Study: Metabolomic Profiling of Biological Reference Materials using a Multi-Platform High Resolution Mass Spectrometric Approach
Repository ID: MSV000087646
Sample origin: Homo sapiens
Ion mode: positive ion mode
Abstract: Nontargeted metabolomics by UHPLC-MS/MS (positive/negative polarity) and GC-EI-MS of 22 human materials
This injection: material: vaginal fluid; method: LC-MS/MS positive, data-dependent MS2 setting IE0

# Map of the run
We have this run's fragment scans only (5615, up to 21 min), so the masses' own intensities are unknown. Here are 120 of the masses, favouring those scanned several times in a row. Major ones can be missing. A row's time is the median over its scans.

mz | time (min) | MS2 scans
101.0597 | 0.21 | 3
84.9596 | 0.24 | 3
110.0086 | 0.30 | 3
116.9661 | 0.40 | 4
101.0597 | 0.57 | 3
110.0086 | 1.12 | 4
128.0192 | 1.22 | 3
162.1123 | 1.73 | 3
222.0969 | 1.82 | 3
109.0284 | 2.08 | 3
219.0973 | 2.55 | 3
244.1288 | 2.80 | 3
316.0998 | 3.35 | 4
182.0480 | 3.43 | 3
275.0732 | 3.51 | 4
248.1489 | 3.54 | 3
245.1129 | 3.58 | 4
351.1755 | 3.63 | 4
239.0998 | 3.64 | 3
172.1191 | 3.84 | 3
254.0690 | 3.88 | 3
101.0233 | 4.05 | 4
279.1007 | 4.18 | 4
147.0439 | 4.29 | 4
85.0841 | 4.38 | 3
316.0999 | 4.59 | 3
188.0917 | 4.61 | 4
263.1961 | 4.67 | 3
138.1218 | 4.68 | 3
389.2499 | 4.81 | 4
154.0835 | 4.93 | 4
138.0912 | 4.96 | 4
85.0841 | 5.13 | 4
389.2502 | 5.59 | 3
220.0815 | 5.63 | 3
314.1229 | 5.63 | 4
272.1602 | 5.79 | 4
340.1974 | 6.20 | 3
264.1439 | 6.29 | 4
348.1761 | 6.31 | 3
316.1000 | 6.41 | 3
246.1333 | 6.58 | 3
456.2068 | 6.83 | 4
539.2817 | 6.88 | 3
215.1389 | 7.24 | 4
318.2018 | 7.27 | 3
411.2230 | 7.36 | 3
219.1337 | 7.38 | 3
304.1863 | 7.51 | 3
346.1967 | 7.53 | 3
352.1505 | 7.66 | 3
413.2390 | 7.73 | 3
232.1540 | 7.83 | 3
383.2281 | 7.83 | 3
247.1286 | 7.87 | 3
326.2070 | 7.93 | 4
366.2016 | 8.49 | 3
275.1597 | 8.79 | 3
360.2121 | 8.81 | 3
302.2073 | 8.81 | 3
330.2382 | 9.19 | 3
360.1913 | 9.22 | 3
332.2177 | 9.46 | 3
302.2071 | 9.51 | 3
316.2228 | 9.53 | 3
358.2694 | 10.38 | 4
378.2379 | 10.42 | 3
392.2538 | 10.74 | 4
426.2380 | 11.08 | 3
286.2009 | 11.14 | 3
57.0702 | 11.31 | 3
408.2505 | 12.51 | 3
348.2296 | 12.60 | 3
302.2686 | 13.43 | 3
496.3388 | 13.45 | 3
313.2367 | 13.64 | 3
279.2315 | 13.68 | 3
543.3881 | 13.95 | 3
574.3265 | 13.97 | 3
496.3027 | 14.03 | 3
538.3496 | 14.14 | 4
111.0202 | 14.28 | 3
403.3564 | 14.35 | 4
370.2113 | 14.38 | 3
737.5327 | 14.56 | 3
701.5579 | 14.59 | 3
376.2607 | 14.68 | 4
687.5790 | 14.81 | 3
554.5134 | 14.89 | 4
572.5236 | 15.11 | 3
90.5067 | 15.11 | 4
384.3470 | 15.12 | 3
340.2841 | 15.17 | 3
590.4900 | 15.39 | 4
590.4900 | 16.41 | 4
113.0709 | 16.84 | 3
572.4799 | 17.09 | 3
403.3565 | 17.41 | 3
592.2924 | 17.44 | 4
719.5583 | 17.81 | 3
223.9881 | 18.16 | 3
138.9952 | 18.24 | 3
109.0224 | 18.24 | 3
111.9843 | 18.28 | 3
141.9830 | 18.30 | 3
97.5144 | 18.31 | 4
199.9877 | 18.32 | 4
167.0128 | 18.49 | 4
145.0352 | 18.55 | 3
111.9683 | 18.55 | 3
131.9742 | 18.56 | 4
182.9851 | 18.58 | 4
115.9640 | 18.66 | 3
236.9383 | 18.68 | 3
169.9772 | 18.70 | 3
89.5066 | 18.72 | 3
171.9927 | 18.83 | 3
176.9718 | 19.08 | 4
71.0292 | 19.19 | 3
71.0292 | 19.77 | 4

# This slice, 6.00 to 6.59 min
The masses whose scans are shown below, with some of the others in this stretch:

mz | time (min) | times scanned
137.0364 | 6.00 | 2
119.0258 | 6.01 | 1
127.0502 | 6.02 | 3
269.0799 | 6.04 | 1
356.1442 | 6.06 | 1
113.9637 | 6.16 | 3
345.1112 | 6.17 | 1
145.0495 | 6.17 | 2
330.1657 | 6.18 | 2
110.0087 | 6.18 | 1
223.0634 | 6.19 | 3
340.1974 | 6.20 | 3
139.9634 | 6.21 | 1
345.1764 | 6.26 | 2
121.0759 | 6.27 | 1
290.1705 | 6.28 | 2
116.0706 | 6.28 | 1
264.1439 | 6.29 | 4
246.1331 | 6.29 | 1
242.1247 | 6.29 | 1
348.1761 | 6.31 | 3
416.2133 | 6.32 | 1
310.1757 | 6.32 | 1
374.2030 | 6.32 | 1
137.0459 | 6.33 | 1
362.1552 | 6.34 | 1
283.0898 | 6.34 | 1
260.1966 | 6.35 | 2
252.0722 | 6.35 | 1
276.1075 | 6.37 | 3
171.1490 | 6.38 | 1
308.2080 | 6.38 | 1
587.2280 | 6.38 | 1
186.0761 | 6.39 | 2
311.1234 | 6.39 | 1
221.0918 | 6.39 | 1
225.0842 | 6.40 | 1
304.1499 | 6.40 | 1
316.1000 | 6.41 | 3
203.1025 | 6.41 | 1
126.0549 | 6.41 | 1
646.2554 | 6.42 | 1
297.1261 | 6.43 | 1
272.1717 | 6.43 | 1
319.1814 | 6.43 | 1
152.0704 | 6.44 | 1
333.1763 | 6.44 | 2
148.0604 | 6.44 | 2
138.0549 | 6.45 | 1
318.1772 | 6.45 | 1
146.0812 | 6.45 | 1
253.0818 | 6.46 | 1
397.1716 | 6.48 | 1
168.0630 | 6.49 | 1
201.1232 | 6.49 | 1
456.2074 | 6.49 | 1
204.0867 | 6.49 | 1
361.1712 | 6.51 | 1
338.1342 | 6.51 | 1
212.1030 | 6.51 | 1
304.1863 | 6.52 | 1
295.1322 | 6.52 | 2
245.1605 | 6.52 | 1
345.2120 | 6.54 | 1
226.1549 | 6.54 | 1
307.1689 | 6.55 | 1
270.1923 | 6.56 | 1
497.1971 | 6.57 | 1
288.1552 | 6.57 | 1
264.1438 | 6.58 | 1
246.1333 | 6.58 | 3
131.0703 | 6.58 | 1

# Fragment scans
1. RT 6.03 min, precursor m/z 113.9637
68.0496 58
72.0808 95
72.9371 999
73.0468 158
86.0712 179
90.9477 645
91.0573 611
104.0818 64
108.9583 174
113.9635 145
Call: Probably not a sample metabolite as such: iron adduct ion, FeC2H4NO+. Estimated probability 0.97.

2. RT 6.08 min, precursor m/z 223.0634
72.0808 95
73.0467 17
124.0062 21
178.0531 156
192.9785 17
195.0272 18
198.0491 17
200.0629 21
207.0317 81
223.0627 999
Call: Reads as metal adduct ion. A better scan would help confirm this. Estimated probability 0.86.

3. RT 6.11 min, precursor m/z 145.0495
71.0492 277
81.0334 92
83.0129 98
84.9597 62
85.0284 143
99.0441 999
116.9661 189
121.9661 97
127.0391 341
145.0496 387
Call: The ion is C6H9O4+. Estimated probability 1.00.
Peak assignments: 145.0496 = C6H9O4+ (precursor); 127.0391 = C6H7O3+ loss of H2O; 99.0441 = C5H7O2+ loss of CH2O2; 85.0284 = C4H5O2+ loss of C2H4O2; 83.0129 = C4H3O2+ loss of C2H6O2; 81.0334 = C5H5O+ loss of CH2O2 + H2O; 71.0492 = C4H7O+ loss of C2H2O3

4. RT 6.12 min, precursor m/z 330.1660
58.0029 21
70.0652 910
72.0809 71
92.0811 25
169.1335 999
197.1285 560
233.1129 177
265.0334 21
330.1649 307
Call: [M+H]+ of C14H23N3O6; probably Pro-Val-Asp, CC(C)C(NC(=O)C1CCCN1)C(=O)NC(CC(=O)O)C(=O)O or a near isomer. Estimated probability 0.72.
Peak assignments: 330.1649 = C14H24N3O6+ (precursor); 233.1129 = C9H17N2O5+ loss of C5H7NO; 197.1285 = C10H17N2O2+; 169.1335 = C9H17N2O+; 72.0809 = C4H10N+; 70.0652 = C4H8N+

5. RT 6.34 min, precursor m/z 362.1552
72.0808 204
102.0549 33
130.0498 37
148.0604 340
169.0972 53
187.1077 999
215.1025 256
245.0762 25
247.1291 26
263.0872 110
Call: [M+H]+ of C14H23N3O8; a weak lead is Asp-Val-Glu, CC(C)C(NC(=O)C(N)CC(=O)O)C(=O)NC(CCC(=O)O)C(=O)O or something close to it. Estimated probability 0.53. Class: Polypeptides.
Peak assignments: 263.0872 = C9H15N2O7+ loss of C5H9NO; 215.1025 = C9H15N2O4+; 187.1077 = C8H15N2O3+; 169.0972 = C8H13N2O2+; 148.0604 = C5H10NO4+; 72.0808 = C4H10N+
Chance of each structure for C14H23N3O8 [M+H]+: Asp-Val-Glu, CC(C)C(NC(=O)C(N)CC(=O)O)C(=O)NC(CCC(=O)O)C(=O)O (0.42); Val-Asp-Glu, CC(C)C(N)C(=O)NC(CC(=O)O)C(=O)NC(CCC(=O)O)C(=O)O (0.07); none of these (0.51)

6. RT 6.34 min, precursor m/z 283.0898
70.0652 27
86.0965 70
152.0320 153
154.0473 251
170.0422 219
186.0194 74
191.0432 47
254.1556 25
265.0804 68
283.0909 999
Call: Best ion formula, uncertain: C10H16N2NaO6+. Another ion of the same compound would help confirm this. Estimated probability 0.80.
Peak assignments: 283.0909 = C10H16N2NaO6+ (precursor); 191.0432 = C7H8N2NaO3+ loss of C3H8O3; 170.0422 = C5H9NNaO4+; 154.0473 = C5H9NNaO3+; 152.0320 = C5H7NNaO3+; 86.0965 = C5H12N+; 70.0652 = C4H8N+

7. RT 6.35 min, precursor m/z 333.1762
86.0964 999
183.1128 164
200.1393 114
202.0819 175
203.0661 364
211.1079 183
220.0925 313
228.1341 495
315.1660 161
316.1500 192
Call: Ion C13H25N4O6+, likely [M+H]+ of C13H24N4O6; structure open. Estimated probability 1.00. Class: Polypeptides.
Peak assignments: 316.1500 = C13H22N3O6+ loss of NH3; 315.1660 = C13H23N4O5+ loss of H2O; 228.1341 = C10H18N3O3+; 220.0925 = C7H14N3O5+; 211.1079 = C10H15N2O3+; 203.0661 = C7H11N2O5+; 202.0819 = C7H12N3O4+; 200.1393 = C9H18N3O2+; 183.1128 = C9H15N2O2+; 86.0964 = C5H12N+

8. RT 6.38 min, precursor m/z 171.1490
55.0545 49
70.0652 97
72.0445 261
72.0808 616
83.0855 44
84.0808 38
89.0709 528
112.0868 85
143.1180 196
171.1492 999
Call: Ion C9H19N2O+, likely [M+H]+ of C9H18N2O; structure open. Estimated probability 0.95.
Peak assignments: 171.1492 = C9H19N2O+ (precursor); 143.1180 = C7H15N2O+ loss of C2H4; 89.0709 = C3H9N2O+ loss of C6H10; 84.0808 = C5H10N+ loss of C4H9NO; 83.0855 = C6H11+ loss of C3H8N2O; 72.0808 = C4H10N+ loss of C5H9NO; 72.0445 = C3H6NO+ loss of C6H13N; 70.0652 = C4H8N+; 55.0545 = C4H7+
Chance of each structure for C9H18N2O [M+H]+: 3-Cyclohexyl-1,1-dimethylurea, CN(C)C(=O)NC1CCCCC1 (0.17); none of these (0.83)

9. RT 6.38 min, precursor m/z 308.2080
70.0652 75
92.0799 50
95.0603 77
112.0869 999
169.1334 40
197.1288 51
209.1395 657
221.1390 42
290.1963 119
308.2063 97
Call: Ion C15H26N5O2+, likely [M+H]+ of C15H25N5O2; structure open. Estimated probability 0.82.
Peak assignments: 308.2063 = C15H26N5O2+ (precursor); 209.1395 = C10H17N4O+ loss of C5H9NO; 197.1288 = C10H17N2O2+; 169.1334 = C9H17N2O+; 112.0869 = C5H10N3+; 95.0603 = C5H7N2+; 70.0652 = C4H8N+
Chance of each structure for C15H25N5O2 [M+H]+: CC(C)C(N)C(=O)N1CCCC1C(=O)NCCc1cnc[nH]1 (in silico) (0.08); CC1NC(=O)NC1CCCCCC(=O)NCCc1cnc[nH]1 (in silico) (0.05); none of these (0.87)

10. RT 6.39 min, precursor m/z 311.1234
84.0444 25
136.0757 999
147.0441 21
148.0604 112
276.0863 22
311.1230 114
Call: [M+H]+ of C14H18N2O6; a weak lead is tyrosylglutamic acid, NC(Cc1ccc(O)cc1)C(=O)NC(CCC(=O)O)C(=O)O or something close to it. Estimated probability 0.55. Class: Carboxylic acids and derivatives.
Peak assignments: 311.1230 = C14H19N2O6+ (precursor); 148.0604 = C5H10NO4+; 136.0757 = C8H10NO+

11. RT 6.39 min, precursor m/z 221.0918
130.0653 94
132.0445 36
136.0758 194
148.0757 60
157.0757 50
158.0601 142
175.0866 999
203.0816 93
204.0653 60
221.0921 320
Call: The ion is C11H13N2O3+. Estimated probability 1.00.
Peak assignments: 221.0921 = C11H13N2O3+ (precursor); 204.0653 = C11H10NO3+ loss of NH3; 203.0816 = C11H11N2O2+ loss of H2O; 175.0866 = C10H11N2O+ loss of CH2O2; 158.0601 = C10H8NO+ loss of CH5NO2; 157.0757 = C10H9N2+ loss of CH2O2 + H2O; 148.0757 = C9H10NO+ loss of C2H3NO2; 136.0758 = C8H10NO+ loss of C3H3NO2; 130.0653 = C9H8N+ loss of C2H5NO3

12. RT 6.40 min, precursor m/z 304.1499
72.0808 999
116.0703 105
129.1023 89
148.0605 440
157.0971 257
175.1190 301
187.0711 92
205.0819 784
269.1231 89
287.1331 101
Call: [M+H]+ of C12H21N3O6; a weak lead is Val-Gly-Glu, CC(C)C(N)C(=O)NCC(=O)NC(CCC(=O)O)C(=O)O or something close to it. Estimated probability 0.61.
Peak assignments: 205.0819 = C7H13N2O5+ loss of C5H9NO; 187.0711 = C7H11N2O4+; 157.0971 = C7H13N2O2+; 148.0605 = C5H10NO4+; 129.1023 = C6H13N2O+; 116.0703 = C5H10NO2+; 72.0808 = C4H10N+

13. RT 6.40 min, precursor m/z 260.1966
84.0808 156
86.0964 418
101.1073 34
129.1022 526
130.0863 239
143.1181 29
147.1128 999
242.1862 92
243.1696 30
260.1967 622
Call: The ion is C12H26N3O3+. Estimated probability 1.00. Class: Carboxylic acids and derivatives.
Peak assignments: 260.1967 = C12H26N3O3+ (precursor); 242.1862 = C12H24N3O2+ loss of H2O; 147.1128 = C6H15N2O2+; 130.0863 = C6H12NO2+; 129.1022 = C6H13N2O+; 86.0964 = C5H12N+; 84.0808 = C5H10N+

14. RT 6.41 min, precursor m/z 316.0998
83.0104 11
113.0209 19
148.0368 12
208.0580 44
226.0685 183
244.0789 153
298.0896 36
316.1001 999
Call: Neutral formula C11H19NO8 ([M+Na]+); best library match N-Acetylmuramic Acid, SMILES CC(=O)NC1C(O)OC(CO)C(O)C1OC(C)C(=O)O. Belongs to Organooxygen compounds.
Peak assignments: 316.1001 = C11H19NNaO8+ (precursor); 298.0896 = C11H17NNaO7+ loss of H2O; 244.0789 = C8H15NNaO6+ loss of C3H4O2; 226.0685 = C8H13NNaO5+ loss of C3H6O3; 208.0580 = C8H11NNaO4+; 148.0368 = C6H7NNaO2+; 113.0209 = C3H6NaO3+; 83.0104 = C2H4NaO2+

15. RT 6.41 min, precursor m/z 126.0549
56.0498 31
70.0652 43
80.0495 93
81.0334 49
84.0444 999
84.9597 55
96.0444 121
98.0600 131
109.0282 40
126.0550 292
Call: The ion is C6H8NO2+. May be an in-source fragment. Estimated probability 1.00.
Peak assignments: 126.0550 = C6H8NO2+ (precursor); 98.0600 = C5H8NO+ loss of CO; 96.0444 = C5H6NO+ loss of CH2O; 84.0444 = C4H6NO+ loss of C2H2O; 81.0334 = C5H5O+ loss of CH3NO; 80.0495 = C5H6N+ loss of CH2O2; 70.0652 = C4H8N+ loss of C2O2

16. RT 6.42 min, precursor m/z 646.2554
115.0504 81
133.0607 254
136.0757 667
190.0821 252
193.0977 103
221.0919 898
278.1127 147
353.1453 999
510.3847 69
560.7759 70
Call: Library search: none. No formula scored well. Low-mass fragments fit 136.0757 C8H10NO+, 115.0504 C4H7N2O2+.

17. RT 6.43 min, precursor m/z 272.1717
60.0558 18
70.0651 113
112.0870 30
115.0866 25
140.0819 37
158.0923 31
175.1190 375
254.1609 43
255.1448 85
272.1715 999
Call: [M+H]+ of C11H21N5O3; probably Prolylarginine, N=C(N)NCCCC(NC(=O)C1CCCN1)C(=O)O or a near isomer. Estimated probability 0.71. Class: Carboxylic acids and derivatives.
Peak assignments: 272.1715 = C11H22N5O3+ (precursor); 255.1448 = C11H19N4O3+ loss of NH3; 254.1609 = C11H20N5O2+ loss of H2O; 175.1190 = C6H15N4O2+ loss of C5H7NO; 158.0923 = C6H12N3O2+; 140.0819 = C6H10N3O+; 115.0866 = C5H11N2O+; 112.0870 = C5H10N3+; 70.0651 = C4H8N+
Chance of each structure for C11H21N5O3 [M+H]+: Prolylarginine, N=C(N)NCCCC(NC(=O)C1CCCN1)C(=O)O (0.31); none of these (0.69)

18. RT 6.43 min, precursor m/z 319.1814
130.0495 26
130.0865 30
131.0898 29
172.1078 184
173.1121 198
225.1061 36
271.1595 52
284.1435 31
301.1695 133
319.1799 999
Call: Best ion formula, uncertain: C12H24N5O5+. The selected precursor is its M+1 isotope peak.

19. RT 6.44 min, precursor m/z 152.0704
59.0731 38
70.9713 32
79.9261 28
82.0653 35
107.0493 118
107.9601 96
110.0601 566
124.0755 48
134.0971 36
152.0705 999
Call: The ion is C8H10NO2+. Estimated probability 1.00.
Peak assignments: 152.0705 = C8H10NO2+ (precursor); 124.0755 = C7H10NO+ loss of CO; 110.0601 = C6H8NO+ loss of C2H2O; 107.0493 = C7H7O+ loss of CH3NO; 82.0653 = C5H8N+ loss of C3H2O2

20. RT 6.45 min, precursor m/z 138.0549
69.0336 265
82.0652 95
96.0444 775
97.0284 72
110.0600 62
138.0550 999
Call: The ion is C7H8NO2+. May be an in-source fragment. Estimated probability 1.00.
Peak assignments: 138.0550 = C7H8NO2+ (precursor); 110.0600 = C6H8NO+ loss of CO; 97.0284 = C5H5O2+ loss of C2H3N; 96.0444 = C5H6NO+ loss of C2H2O; 82.0652 = C5H8N+ loss of C2O2; 69.0336 = C4H5O+ loss of C3H3NO

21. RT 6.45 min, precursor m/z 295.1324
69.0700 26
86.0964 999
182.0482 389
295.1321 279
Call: Ion C11H23N2O5S+, likely [M+H]+ of C11H22N2O5S; structure open. Estimated probability 1.00. Class: Carboxylic acids and derivatives.
Peak assignments: 295.1321 = C11H23N2O5S+ (precursor); 182.0482 = C5H12NO4S+; 86.0964 = C5H12N+
Chance of each structure for C11H22N2O5S [M+H]+: CC(C)CC(N)C(=O)NC(CCS(C)(=O)=O)C(=O)O (in silico) (0.15); none of these (0.85)

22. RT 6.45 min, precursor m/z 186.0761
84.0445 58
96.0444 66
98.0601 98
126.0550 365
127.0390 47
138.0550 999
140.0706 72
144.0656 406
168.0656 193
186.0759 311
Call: The ion is C8H12NO4+. Estimated probability 1.00.
Peak assignments: 186.0759 = C8H12NO4+ (precursor); 168.0656 = C8H10NO3+ loss of H2O; 144.0656 = C6H10NO3+ loss of C2H2O; 140.0706 = C7H10NO2+ loss of CH2O2; 138.0550 = C7H8NO2+ loss of CH4O2; 127.0390 = C6H7O3+ loss of C2H5NO; 126.0550 = C6H8NO2+ loss of C2H4O2; 98.0601 = C5H8NO+ loss of C3H4O3; 96.0444 = C5H6NO+ loss of C3H6O3; 84.0445 = C4H6NO+

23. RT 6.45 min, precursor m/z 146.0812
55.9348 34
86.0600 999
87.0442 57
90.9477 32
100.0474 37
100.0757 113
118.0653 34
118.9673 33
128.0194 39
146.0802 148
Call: Ion C6H12NO3+, likely [M+H]+ of C6H11NO3; structure open. Estimated probability 0.96.
Peak assignments: 146.0802 = C6H12NO3+ (precursor); 100.0757 = C5H10NO+ loss of CH2O2; 87.0442 = C4H7O2+ loss of C2H5NO; 86.0600 = C4H8NO+ loss of C2H4O2
Chance of each structure for C6H11NO3 [M+H]+: 4-acetamidobutanoate, CC(=O)NCCCC(=O)O (0.49); none of these (0.51)

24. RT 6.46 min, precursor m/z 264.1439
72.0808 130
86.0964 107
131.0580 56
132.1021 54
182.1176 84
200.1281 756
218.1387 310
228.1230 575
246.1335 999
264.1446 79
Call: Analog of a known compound (CC(C)CC(NC(C=O)C(O)C(O)C(O)CO)C(=O)O); mass difference -30.0106, -CH2O. (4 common, 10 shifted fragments) Ion C11H22NO6+, neutral C11H21NO6. The formula is firmer than the structure.
Peak assignments: 264.1446 = C11H22NO6+ (precursor); 246.1335 = C11H20NO5+ loss of H2O; 228.1230 = C11H18NO4+ loss of 2 H2O; 218.1387 = C10H20NO4+ loss of CH2O2; 200.1281 = C10H18NO3+ loss of CH2O2 + H2O; 182.1176 = C10H16NO2+; 132.1021 = C6H14NO2+; 86.0964 = C5H12N+

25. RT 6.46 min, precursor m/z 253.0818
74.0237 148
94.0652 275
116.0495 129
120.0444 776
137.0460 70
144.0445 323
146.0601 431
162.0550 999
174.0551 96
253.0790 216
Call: Ion C11H13N2O5+, likely [M+H]+ of C11H12N2O5; structure open. Estimated probability 0.97.
Peak assignments: 253.0790 = C11H13N2O5+ (precursor); 174.0551 = C10H8NO2+ loss of CH5NO3; 162.0550 = C9H8NO2+ loss of C2H5NO3; 146.0601 = C9H8NO+; 144.0445 = C9H6NO+; 120.0444 = C7H6NO+; 116.0495 = C8H6N+; 94.0652 = C6H8N+; 74.0237 = C2H4NO2+
Chance of each structure for C11H12N2O5 [M+H]+: NC(CC(=O)Nc1ccccc1C(=O)O)C(=O)O (in silico) (0.11); 2-[(2-aminobenzoyl)amino]butanedioic acid, Nc1ccccc1C(=O)NC(CC(=O)O)C(=O)O (0.11); 2-amino-4-[2-(carboxyamino)phenyl]-4-oxobutanoic acid, NC(CC(=O)c1ccccc1NC(=O)O)C(=O)O (0.04); none of these (0.74)

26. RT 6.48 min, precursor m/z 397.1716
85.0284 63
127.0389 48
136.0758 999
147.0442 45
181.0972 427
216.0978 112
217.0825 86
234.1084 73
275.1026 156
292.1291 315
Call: [M+H]+ of C17H24N4O7; probably Tyr-Gln-Ser, NC(=O)CCC(NC(=O)C(N)Cc1ccc(O)cc1)C(=O)NC(CO)C(=O)O or a near isomer. Estimated probability 0.75. Class: Polypeptides.
Peak assignments: 292.1291 = C14H18N3O4+; 275.1026 = C14H15N2O4+; 234.1084 = C8H16N3O5+; 217.0825 = C8H13N2O5+; 216.0978 = C8H14N3O4+; 181.0972 = C9H13N2O2+; 147.0442 = C9H7O2+; 136.0758 = C8H10NO+; 127.0389 = C6H7O3+; 85.0284 = C4H5O2+

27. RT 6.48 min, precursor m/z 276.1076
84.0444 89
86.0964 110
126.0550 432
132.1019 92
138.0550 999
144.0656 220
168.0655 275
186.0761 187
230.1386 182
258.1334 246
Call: Tentatively N-Acetylmuramic Acid, CC(=O)NC1C(O)OC(CO)C(O)C1OC(C)C(=O)O (C11H19NO8, [M+H-H2O]+). Estimated probability 0.52.
Peak assignments: 186.0761 = C8H12NO4+ loss of C3H6O3; 168.0655 = C8H10NO3+; 144.0656 = C6H10NO3+; 138.0550 = C7H8NO2+; 132.1019 = C6H14NO2+; 126.0550 = C6H8NO2+; 86.0964 = C5H12N+; 84.0444 = C4H6NO+
Chance of each structure: N-Acetylmuramic Acid, CC(=O)NC1C(O)OC(CO)C(O)C1OC(C)C(=O)O as [M+H-H2O]+ (0.52); CC(O)=NC1C2OCC(O2)C(O)C1OC(C)C(=O)O as [M+H]+ (0.17); none of these (0.31)

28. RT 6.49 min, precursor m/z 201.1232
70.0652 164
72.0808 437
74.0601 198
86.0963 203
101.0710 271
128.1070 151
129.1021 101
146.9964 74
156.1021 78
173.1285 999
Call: The ion is C9H17N2O3+. Estimated probability 0.99. Class: Carboxylic acids and derivatives. May be an in-source fragment.
Peak assignments: 173.1285 = C8H17N2O2+ loss of CO; 156.1021 = C8H14NO2+ loss of CH3NO; 129.1021 = C6H13N2O+ loss of C3H4O2; 128.1070 = C7H14NO+ loss of C2H3NO2; 101.0710 = C4H9N2O+; 86.0963 = C5H12N+; 74.0601 = C3H8NO+; 72.0808 = C4H10N+; 70.0652 = C4H8N+

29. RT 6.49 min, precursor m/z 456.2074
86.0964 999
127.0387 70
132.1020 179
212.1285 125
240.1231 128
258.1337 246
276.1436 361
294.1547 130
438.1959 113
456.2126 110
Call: The ion is C18H34NO12+. Estimated probability 1.00. Class: Saccharolipids.
Peak assignments: 456.2126 = C18H34NO12+ (precursor); 438.1959 = C18H32NO11+ loss of H2O; 294.1547 = C12H24NO7+; 276.1436 = C12H22NO6+; 258.1337 = C12H20NO5+; 240.1231 = C12H18NO4+; 212.1285 = C11H18NO3+; 132.1020 = C6H14NO2+; 127.0387 = C6H7O3+; 86.0964 = C5H12N+

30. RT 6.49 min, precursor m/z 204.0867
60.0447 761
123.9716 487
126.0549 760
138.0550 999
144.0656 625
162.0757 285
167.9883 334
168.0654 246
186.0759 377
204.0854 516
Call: The ion is C8H14NO5+. Estimated probability 1.00.
Peak assignments: 204.0854 = C8H14NO5+ (precursor); 186.0759 = C8H12NO4+ loss of H2O; 168.0654 = C8H10NO3+ loss of 2 H2O; 162.0757 = C6H12NO4+ loss of C2H2O; 144.0656 = C6H10NO3+ loss of C2H4O2; 138.0550 = C7H8NO2+; 126.0549 = C6H8NO2+ loss of C2H6O3; 60.0447 = C2H6NO+

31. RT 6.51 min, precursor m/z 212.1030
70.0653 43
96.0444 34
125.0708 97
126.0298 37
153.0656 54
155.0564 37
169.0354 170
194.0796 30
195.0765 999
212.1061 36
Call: Ion C9H14N3O3+, likely [M+H]+ of C9H13N3O3; structure open. Estimated probability 0.78.
Peak assignments: 195.0765 = C9H11N2O3+ loss of NH3; 153.0656 = C7H9N2O2+ loss of C2H5NO; 125.0708 = C6H9N2O+ loss of C3H5NO2; 70.0653 = C4H8N+

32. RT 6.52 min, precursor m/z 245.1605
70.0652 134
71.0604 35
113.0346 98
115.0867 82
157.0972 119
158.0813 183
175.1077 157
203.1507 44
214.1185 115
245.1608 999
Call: Ion C10H21N4O3+, likely [M+H]+ of C10H20N4O3; structure open. Estimated probability 0.96. Class: Carboxylic acids and derivatives.
Peak assignments: 245.1608 = C10H21N4O3+ (precursor); 214.1185 = C9H16N3O3+ loss of CH5N; 203.1507 = C8H19N4O2+ loss of C2H2O; 175.1077 = C7H15N2O3+ loss of C3H6N2; 158.0813 = C7H12NO3+ loss of C3H9N3; 157.0972 = C7H13N2O2+ loss of C3H8N2O; 115.0867 = C5H11N2O+; 113.0346 = C4H5N2O2+; 71.0604 = C3H7N2+; 70.0652 = C4H8N+
Chance of each structure for C10H20N4O3 [M+H]+: CN=C(NC)NCCCC(NC(C)=O)C(=O)O (in silico) (0.23); none of these (0.77)

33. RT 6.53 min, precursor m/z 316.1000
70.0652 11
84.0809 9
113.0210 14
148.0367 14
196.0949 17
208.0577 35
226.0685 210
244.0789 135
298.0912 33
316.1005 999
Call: Level 3: C11H19NO8 | [M+Na]+ | N-Acetylmuramic Acid or isomer | CC(=O)NC1C(O)OC(CO)C(O)C1OC(C)C(=O)O.
Peak assignments: 316.1005 = C11H19NNaO8+ (precursor); 244.0789 = C8H15NNaO6+ loss of C3H4O2; 226.0685 = C8H13NNaO5+ loss of C3H6O3; 208.0577 = C8H11NNaO4+; 148.0367 = C6H7NNaO2+; 113.0210 = C3H6NaO3+

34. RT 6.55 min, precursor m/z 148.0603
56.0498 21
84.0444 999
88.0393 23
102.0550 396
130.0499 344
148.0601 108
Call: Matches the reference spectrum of glutamic acid. Formula C5H9NO4, ion [M+H]+, structure NC(CCC(=O)O)C(=O)O. Stereochemistry is not determined.
Peak assignments: 148.0601 = C5H10NO4+ (precursor); 130.0499 = C5H8NO3+ loss of H2O; 102.0550 = C4H8NO2+ loss of CH2O2; 84.0444 = C4H6NO+ loss of CH2O2 + H2O; 56.0498 = C3H6N+ loss of C2H4O4

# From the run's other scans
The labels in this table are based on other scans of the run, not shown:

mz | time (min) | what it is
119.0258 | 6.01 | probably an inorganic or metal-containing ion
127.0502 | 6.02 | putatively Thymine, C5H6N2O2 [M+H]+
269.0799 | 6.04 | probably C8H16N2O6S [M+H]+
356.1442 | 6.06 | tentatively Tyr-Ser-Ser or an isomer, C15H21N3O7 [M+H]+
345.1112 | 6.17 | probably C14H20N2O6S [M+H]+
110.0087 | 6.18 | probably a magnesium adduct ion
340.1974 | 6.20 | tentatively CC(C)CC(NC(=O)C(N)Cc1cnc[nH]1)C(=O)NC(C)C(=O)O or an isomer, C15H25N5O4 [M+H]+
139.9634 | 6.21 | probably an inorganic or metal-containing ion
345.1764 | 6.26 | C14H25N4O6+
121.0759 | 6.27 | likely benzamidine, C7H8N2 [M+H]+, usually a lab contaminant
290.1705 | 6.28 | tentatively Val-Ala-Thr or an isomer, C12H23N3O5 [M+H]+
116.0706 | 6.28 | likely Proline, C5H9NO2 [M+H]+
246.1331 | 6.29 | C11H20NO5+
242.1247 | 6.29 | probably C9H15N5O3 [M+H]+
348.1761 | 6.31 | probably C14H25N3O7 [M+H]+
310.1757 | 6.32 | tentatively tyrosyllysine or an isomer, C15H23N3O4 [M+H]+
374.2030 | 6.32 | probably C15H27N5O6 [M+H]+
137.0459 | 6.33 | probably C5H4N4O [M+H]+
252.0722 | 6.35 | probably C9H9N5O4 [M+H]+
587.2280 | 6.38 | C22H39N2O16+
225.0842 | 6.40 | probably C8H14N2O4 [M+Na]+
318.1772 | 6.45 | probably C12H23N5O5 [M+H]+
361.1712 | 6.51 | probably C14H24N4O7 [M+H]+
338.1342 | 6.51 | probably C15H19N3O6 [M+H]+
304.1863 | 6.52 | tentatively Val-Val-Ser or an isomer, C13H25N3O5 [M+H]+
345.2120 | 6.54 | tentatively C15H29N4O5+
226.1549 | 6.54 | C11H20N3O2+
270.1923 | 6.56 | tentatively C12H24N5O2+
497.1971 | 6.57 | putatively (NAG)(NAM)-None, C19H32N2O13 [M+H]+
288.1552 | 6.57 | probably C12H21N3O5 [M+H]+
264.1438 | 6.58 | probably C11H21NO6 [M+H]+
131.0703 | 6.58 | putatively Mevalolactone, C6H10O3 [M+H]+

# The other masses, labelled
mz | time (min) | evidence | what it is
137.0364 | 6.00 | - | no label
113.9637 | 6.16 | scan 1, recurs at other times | probably an iron adduct ion (perhaps background, or a peak's tail)
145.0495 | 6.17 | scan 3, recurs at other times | C6H9O4+ (perhaps background, or a peak's tail)
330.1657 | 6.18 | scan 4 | likely Pro-Val-Asp or an isomer, C14H23N3O6 [M+H]+
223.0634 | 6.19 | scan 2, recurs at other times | probably a metal adduct ion (perhaps background, or a peak's tail)
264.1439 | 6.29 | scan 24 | C11H22NO6+
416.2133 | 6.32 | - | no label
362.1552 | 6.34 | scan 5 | tentatively Asp-Val-Glu or an isomer, C14H23N3O8 [M+H]+
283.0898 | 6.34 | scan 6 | tentatively C10H16N2NaO6+
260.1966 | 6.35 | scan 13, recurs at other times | C12H26N3O3+ (perhaps background, or a peak's tail)
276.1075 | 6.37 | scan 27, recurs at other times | tentatively N-Acetylmuramic Acid, C11H19NO8 [M+H-H2O]+ (perhaps background, or a peak's tail)
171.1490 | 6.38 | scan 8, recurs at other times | probably C9H18N2O [M+H]+ (perhaps background, or a peak's tail)
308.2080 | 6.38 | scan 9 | probably C15H25N5O2 [M+H]+
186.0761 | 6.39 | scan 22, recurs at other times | C8H12NO4+ (perhaps background, or a peak's tail)
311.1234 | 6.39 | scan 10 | tentatively tyrosylglutamic acid or an isomer, C14H18N2O6 [M+H]+
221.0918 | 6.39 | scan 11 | C11H13N2O3+
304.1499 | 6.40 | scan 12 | tentatively Val-Gly-Glu or an isomer, C12H21N3O6 [M+H]+
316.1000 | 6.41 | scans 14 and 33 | putatively N-Acetylmuramic Acid, C11H19NO8 [M+Na]+
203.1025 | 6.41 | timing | probably [M+H]+ of the molecule that gives 225.0842 (C8H14N2O4)
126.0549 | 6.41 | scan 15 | C6H8NO2+
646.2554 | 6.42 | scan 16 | no label
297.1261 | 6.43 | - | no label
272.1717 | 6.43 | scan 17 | likely Prolylarginine or an isomer, C11H21N5O3 [M+H]+
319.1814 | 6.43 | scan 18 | perhaps an isotope peak of C12H24N5O5+
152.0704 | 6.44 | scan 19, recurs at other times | C8H10NO2+ (perhaps background, or a peak's tail)
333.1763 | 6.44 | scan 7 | probably C13H24N4O6 [M+H]+
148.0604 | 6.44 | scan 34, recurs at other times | putatively glutamic acid, C5H9NO4 [M+H]+ (perhaps background, or a peak's tail)
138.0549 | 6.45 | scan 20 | C7H8NO2+
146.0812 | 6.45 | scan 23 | probably C6H11NO3 [M+H]+
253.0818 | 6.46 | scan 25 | probably C11H12N2O5 [M+H]+
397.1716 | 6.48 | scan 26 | likely Tyr-Gln-Ser or an isomer, C17H24N4O7 [M+H]+
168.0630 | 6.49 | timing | probably [M+Na]+ of the molecule that gives 146.0812 (C6H11NO3)
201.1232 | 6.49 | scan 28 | C9H17N2O3+
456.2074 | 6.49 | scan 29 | C18H34NO12+
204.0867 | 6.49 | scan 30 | C8H14NO5+
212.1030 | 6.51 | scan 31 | probably C9H13N3O3 [M+H]+
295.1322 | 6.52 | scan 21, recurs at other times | probably C11H22N2O5S [M+H]+ (perhaps background, or a peak's tail)
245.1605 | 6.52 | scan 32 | probably C10H20N4O3 [M+H]+
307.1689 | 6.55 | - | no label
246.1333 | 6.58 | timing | probably [M+H-H2O]+ of the molecule that gives 264.1438 (C11H21NO6)

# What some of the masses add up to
- At 6.40 min, 2 masses probably come from one molecule, C8H14N2O4: 225.0842 [M+Na]+ and 203.1025 [M+H]+.
- At 6.45 min, 2 masses probably come from one molecule, C6H11NO3: 146.0812 [M+H]+ and 168.0630 [M+Na]+.
- At 6.58 min, 2 masses probably come from one molecule, C11H21NO6: 264.1438 [M+H]+ and 246.1333 [M+H-H2O]+.